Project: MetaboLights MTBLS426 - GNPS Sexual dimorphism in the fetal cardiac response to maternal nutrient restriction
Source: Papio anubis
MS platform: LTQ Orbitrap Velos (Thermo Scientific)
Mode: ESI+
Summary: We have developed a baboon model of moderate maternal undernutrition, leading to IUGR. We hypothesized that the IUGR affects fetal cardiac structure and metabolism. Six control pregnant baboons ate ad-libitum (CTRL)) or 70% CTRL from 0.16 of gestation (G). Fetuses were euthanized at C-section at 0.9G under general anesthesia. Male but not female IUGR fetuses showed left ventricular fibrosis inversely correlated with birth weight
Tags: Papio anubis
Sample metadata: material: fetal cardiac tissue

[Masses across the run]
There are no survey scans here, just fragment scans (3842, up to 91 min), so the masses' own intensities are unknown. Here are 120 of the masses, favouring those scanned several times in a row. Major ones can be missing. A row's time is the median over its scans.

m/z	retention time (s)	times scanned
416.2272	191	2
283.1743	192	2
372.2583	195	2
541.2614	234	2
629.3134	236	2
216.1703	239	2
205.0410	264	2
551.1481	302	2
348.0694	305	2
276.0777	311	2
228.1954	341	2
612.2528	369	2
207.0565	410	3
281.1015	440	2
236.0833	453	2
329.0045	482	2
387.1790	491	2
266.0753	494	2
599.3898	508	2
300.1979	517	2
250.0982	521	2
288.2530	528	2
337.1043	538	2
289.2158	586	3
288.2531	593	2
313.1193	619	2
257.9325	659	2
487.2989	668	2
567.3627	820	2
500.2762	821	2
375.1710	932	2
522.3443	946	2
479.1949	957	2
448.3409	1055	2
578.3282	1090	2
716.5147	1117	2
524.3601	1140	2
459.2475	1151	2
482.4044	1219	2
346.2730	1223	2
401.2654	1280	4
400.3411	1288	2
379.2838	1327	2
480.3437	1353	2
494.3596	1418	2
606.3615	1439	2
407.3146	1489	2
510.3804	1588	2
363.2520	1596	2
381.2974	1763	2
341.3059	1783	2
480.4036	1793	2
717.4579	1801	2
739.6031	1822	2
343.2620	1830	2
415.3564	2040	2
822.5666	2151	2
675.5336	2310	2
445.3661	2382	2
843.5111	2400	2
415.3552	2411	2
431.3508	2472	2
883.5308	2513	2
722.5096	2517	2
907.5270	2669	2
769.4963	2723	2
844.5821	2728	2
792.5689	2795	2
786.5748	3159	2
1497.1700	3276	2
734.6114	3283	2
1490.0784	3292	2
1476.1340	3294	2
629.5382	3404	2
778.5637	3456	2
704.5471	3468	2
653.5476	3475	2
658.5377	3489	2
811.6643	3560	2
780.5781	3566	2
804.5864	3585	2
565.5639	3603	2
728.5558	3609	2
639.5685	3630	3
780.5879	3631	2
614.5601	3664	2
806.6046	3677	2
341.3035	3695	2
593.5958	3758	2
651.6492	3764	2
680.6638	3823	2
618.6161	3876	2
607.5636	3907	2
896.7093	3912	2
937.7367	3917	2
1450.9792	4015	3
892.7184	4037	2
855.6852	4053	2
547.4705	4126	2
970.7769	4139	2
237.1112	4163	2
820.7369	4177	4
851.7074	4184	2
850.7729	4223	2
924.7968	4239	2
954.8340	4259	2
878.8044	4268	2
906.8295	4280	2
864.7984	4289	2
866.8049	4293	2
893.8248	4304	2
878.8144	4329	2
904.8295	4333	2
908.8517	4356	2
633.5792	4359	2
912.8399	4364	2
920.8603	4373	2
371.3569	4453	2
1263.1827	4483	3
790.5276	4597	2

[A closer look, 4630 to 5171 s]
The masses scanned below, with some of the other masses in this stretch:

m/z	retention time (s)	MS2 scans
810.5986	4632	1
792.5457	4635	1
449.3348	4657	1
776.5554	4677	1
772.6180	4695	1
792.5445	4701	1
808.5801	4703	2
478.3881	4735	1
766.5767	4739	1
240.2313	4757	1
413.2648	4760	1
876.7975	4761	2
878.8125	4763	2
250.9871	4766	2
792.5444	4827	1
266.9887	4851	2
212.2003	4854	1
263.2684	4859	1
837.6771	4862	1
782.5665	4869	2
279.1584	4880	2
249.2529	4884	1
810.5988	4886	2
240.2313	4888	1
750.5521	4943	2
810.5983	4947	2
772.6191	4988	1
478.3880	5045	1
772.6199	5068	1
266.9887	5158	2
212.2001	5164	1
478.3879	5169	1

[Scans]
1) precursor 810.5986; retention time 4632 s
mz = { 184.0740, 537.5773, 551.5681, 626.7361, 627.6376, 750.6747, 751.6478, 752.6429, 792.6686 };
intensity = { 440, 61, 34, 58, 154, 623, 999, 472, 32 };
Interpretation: Ion formula C46H85NO8P+; adduct and structure open. Some main peaks are unassigned, so the spectrum may be mixed.

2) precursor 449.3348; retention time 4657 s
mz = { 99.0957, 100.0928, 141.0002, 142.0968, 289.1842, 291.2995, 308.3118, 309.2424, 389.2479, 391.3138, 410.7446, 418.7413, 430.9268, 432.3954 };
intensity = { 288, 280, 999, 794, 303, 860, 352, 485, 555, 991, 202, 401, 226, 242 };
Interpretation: By mass alone: 142.0968 C6H12N3O+.

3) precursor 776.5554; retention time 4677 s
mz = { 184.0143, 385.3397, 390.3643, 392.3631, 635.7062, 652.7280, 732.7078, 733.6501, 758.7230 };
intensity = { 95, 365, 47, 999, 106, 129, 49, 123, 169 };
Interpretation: Ion formula C45H79NO7P+; adduct and structure open. Class: Glycerophospholipids. This scan alone may not settle the call.

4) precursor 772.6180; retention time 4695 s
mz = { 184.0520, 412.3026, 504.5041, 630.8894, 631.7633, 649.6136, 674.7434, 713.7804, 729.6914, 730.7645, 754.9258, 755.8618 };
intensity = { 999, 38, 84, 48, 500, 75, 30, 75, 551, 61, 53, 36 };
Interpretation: A weak lead: PE 39:0, C44H88NO8P, [M+H-H2O]+.

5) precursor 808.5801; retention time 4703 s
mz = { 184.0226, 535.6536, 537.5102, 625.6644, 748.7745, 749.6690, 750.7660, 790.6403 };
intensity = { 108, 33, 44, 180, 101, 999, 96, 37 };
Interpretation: Ion formula C46H83NO8P+; adduct and structure open. This scan alone may not settle the call. Some main peaks are unassigned, so the spectrum may be mixed.

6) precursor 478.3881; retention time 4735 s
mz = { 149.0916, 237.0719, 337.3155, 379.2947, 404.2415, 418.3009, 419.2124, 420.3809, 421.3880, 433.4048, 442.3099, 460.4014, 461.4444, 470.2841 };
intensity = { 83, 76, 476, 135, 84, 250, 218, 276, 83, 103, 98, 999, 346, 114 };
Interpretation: Best ion formula, uncertain: C29H52NO4+. Some main peaks are unassigned, so the spectrum may be mixed.

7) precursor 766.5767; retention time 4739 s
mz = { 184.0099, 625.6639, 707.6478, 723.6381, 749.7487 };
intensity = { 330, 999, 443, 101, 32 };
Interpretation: Best ion formula, uncertain: C44H81NO7P+. This scan alone may not settle the call. Some main peaks are unassigned, so the spectrum may be mixed.

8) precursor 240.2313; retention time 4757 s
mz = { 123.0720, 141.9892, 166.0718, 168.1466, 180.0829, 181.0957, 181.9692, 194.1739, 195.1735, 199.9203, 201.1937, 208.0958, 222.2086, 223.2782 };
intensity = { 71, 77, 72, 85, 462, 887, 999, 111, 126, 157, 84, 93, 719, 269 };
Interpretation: Best ion formula, uncertain: C15H30NO+. Some main peaks are unassigned, so the spectrum may be mixed.

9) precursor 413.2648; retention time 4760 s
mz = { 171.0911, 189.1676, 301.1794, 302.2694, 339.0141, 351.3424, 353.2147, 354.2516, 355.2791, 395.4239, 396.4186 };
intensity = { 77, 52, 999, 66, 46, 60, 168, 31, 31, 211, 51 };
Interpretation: Best ion formula, uncertain: C24H38NaO4+. Class: Phenol esters.
Peak assignments: 301.1794: C19H25O3+

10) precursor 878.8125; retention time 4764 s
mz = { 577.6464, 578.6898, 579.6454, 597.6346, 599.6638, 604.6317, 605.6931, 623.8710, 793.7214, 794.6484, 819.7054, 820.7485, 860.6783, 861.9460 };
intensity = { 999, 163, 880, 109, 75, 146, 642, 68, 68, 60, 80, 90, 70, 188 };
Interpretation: Best ion formula, uncertain: C55H108NO6+.
Peak assignments: 605.6931: C43H89+; 597.6346: C43H81+; 579.6454: C40H83O+

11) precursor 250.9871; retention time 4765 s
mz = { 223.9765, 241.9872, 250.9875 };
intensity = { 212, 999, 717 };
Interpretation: Likely inorganic or metal-containing ion.

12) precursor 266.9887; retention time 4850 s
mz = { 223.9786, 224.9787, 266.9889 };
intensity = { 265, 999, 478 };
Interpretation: Likely inorganic or metal-containing ion.

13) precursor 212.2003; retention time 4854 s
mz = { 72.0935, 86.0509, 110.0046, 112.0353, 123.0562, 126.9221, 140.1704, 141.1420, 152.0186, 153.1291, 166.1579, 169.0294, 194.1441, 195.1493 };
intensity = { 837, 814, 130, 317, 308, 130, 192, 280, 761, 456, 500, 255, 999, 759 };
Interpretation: Best ion formula, uncertain: C13H26NO+. Some main peaks are unassigned, so the spectrum may be mixed.

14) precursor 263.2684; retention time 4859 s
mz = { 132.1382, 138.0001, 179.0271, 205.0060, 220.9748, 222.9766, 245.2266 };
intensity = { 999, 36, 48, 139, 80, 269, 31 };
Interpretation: Best ion formula, uncertain: C14H35N2O2+.
Peak assignments: 132.1382: C7H18NO+ (loss of C7H17NO)

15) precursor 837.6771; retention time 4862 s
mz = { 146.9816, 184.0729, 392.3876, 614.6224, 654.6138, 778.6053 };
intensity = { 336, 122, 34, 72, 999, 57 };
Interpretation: Likely the lipid SM 42:1;O2 (C47H95N2O6P, [M+Na]+).
Peak assignments: 778.6053: C44H86NNaO6P+ (loss of C3H9N); 146.9816: C2H5NaO4P+

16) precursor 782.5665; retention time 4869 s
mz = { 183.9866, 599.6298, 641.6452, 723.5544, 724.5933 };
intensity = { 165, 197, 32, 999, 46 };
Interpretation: Likely the lipid PC 36:4 (C44H80NO8P, [M+H]+).
Peak assignments: 723.5544: C42H78NO6P+•

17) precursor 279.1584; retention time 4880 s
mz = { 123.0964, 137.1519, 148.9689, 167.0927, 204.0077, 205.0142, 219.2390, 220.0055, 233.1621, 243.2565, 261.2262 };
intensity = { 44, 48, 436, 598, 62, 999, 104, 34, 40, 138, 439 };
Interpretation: Ion formula C16H23O4+; adduct and structure open. This scan alone may not settle the call. Some main peaks are unassigned, so the spectrum may be mixed.

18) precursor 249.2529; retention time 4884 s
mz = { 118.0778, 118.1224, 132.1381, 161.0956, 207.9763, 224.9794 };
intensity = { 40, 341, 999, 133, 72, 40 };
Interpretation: By mass alone: 132.1381 C7H18NO+, 118.1224 C6H16NO+.

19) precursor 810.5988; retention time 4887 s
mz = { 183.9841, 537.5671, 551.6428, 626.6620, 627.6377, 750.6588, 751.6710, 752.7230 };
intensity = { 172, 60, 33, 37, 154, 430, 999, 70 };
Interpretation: Best ion formula, uncertain: C46H85NO8P+. This scan alone may not settle the call. Some main peaks are unassigned, so the spectrum may be mixed.

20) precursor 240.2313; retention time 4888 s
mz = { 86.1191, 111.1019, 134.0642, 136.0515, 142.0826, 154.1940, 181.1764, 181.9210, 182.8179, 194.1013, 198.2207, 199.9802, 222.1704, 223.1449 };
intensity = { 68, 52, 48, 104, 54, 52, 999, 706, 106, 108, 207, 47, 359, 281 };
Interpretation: Best ion formula, uncertain: C15H30NO+. Some main peaks are unassigned, so the spectrum may be mixed.

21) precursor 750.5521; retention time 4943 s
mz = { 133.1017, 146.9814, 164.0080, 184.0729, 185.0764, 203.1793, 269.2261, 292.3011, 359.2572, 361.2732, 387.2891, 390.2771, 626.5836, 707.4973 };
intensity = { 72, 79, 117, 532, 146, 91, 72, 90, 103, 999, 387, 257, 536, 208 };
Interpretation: By mass alone: 133.1017 C10H13+.

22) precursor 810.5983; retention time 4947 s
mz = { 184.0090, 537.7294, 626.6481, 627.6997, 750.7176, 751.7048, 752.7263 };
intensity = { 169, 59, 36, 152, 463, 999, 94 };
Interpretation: Best ion formula, uncertain: C46H85NO8P+. This scan alone may not settle the call. Some main peaks are unassigned, so the spectrum may be mixed.

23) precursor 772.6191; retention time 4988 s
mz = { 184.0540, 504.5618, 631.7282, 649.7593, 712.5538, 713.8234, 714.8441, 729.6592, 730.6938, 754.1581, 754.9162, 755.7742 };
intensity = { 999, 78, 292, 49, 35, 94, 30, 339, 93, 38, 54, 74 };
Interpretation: Best ion formula, uncertain: C44H87NO7P+.

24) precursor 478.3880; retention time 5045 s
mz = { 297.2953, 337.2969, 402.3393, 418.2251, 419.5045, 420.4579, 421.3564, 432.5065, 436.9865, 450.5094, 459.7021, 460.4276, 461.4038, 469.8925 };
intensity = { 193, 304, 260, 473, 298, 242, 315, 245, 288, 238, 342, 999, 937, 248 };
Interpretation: Best ion formula, uncertain: C29H52NO4+. Some main peaks are unassigned, so the spectrum may be mixed.

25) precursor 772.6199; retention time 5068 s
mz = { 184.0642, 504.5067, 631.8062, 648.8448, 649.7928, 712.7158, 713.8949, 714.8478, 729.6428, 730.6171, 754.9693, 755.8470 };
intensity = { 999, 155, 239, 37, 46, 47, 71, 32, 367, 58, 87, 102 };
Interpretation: A weak lead: PC 36:0, C44H88NO8P, [M+H-H2O]+.

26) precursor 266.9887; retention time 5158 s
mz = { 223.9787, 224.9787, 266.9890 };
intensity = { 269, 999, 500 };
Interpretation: Likely inorganic or metal-containing ion.

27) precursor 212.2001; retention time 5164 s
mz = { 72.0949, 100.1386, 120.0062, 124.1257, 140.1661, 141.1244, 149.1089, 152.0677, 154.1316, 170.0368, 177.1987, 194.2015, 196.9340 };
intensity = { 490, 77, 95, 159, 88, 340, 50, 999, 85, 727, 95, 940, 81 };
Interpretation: Best ion formula, uncertain: C13H26NO+. Some main peaks are unassigned, so the spectrum may be mixed.

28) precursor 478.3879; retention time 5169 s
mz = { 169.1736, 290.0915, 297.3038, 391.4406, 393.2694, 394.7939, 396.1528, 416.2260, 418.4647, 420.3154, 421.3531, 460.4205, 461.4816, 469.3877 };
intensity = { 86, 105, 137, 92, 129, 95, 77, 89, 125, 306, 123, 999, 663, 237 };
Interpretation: Best ion formula, uncertain: C29H52NO4+. Some main peaks are unassigned, so the spectrum may be mixed.

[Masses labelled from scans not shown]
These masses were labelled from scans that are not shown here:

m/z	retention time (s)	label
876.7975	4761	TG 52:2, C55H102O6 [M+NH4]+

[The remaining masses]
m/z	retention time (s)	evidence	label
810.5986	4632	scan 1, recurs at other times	probably C46H85NO8P+ (the spectrum may be mixed) (perhaps background, or a peak's tail)
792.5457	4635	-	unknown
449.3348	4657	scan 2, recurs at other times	unknown (perhaps background, or a peak's tail)
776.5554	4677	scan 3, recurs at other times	probably C45H79NO7P+ (perhaps background, or a peak's tail)
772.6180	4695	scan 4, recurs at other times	tentatively PE 39:0, C44H88NO8P [M+H-H2O]+ (perhaps background, or a peak's tail)
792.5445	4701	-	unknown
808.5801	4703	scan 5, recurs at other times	probably C46H83NO8P+ (the spectrum may be mixed) (perhaps background, or a peak's tail)
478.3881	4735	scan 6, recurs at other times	tentatively C29H52NO4+ (the spectrum may be mixed) (perhaps background, or a peak's tail)
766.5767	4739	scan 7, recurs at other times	tentatively C44H81NO7P+ (the spectrum may be mixed) (perhaps background, or a peak's tail)
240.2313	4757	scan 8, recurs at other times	tentatively C15H30NO+ (the spectrum may be mixed) (perhaps background, or a peak's tail)
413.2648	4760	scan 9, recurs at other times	tentatively C24H38NaO4+ (perhaps background, or a peak's tail)
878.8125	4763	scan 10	tentatively C55H108NO6+
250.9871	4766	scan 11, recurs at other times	probably an inorganic or metal-containing ion (perhaps background, or a peak's tail)
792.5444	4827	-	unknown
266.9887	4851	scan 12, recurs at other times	probably an inorganic or metal-containing ion (perhaps background, or a peak's tail)
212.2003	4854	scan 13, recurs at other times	tentatively C13H26NO+ (the spectrum may be mixed) (perhaps background, or a peak's tail)
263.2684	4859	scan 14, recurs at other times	tentatively C14H35N2O2+ (perhaps background, or a peak's tail)
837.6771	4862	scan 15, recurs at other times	likely SM 42:1;O2, C47H95N2O6P [M+Na]+ (perhaps background, or a peak's tail)
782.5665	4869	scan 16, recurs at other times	likely PC 36:4, C44H80NO8P [M+H]+ (perhaps background, or a peak's tail)
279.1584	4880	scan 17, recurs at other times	probably C16H23O4+ (the spectrum may be mixed) (perhaps background, or a peak's tail)
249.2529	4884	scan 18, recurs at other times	unknown (perhaps background, or a peak's tail)
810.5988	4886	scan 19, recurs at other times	tentatively C46H85NO8P+ (the spectrum may be mixed) (perhaps background, or a peak's tail)
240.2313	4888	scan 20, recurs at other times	tentatively C15H30NO+ (the spectrum may be mixed) (perhaps background, or a peak's tail)
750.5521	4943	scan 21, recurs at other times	unknown (perhaps background, or a peak's tail)
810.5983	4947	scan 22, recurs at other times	tentatively C46H85NO8P+ (the spectrum may be mixed) (perhaps background, or a peak's tail)
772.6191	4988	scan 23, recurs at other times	tentatively C44H87NO7P+ (perhaps background, or a peak's tail)
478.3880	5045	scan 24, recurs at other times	tentatively C29H52NO4+ (the spectrum may be mixed) (perhaps background, or a peak's tail)
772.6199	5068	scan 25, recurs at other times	tentatively PC 36:0, C44H88NO8P [M+H-H2O]+ (perhaps background, or a peak's tail)
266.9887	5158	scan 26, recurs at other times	probably an inorganic or metal-containing ion (perhaps background, or a peak's tail)
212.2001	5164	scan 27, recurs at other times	tentatively C13H26NO+ (the spectrum may be mixed) (perhaps background, or a peak's tail)
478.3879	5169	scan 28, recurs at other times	tentatively C29H52NO4+ (the spectrum may be mixed) (perhaps background, or a peak's tail)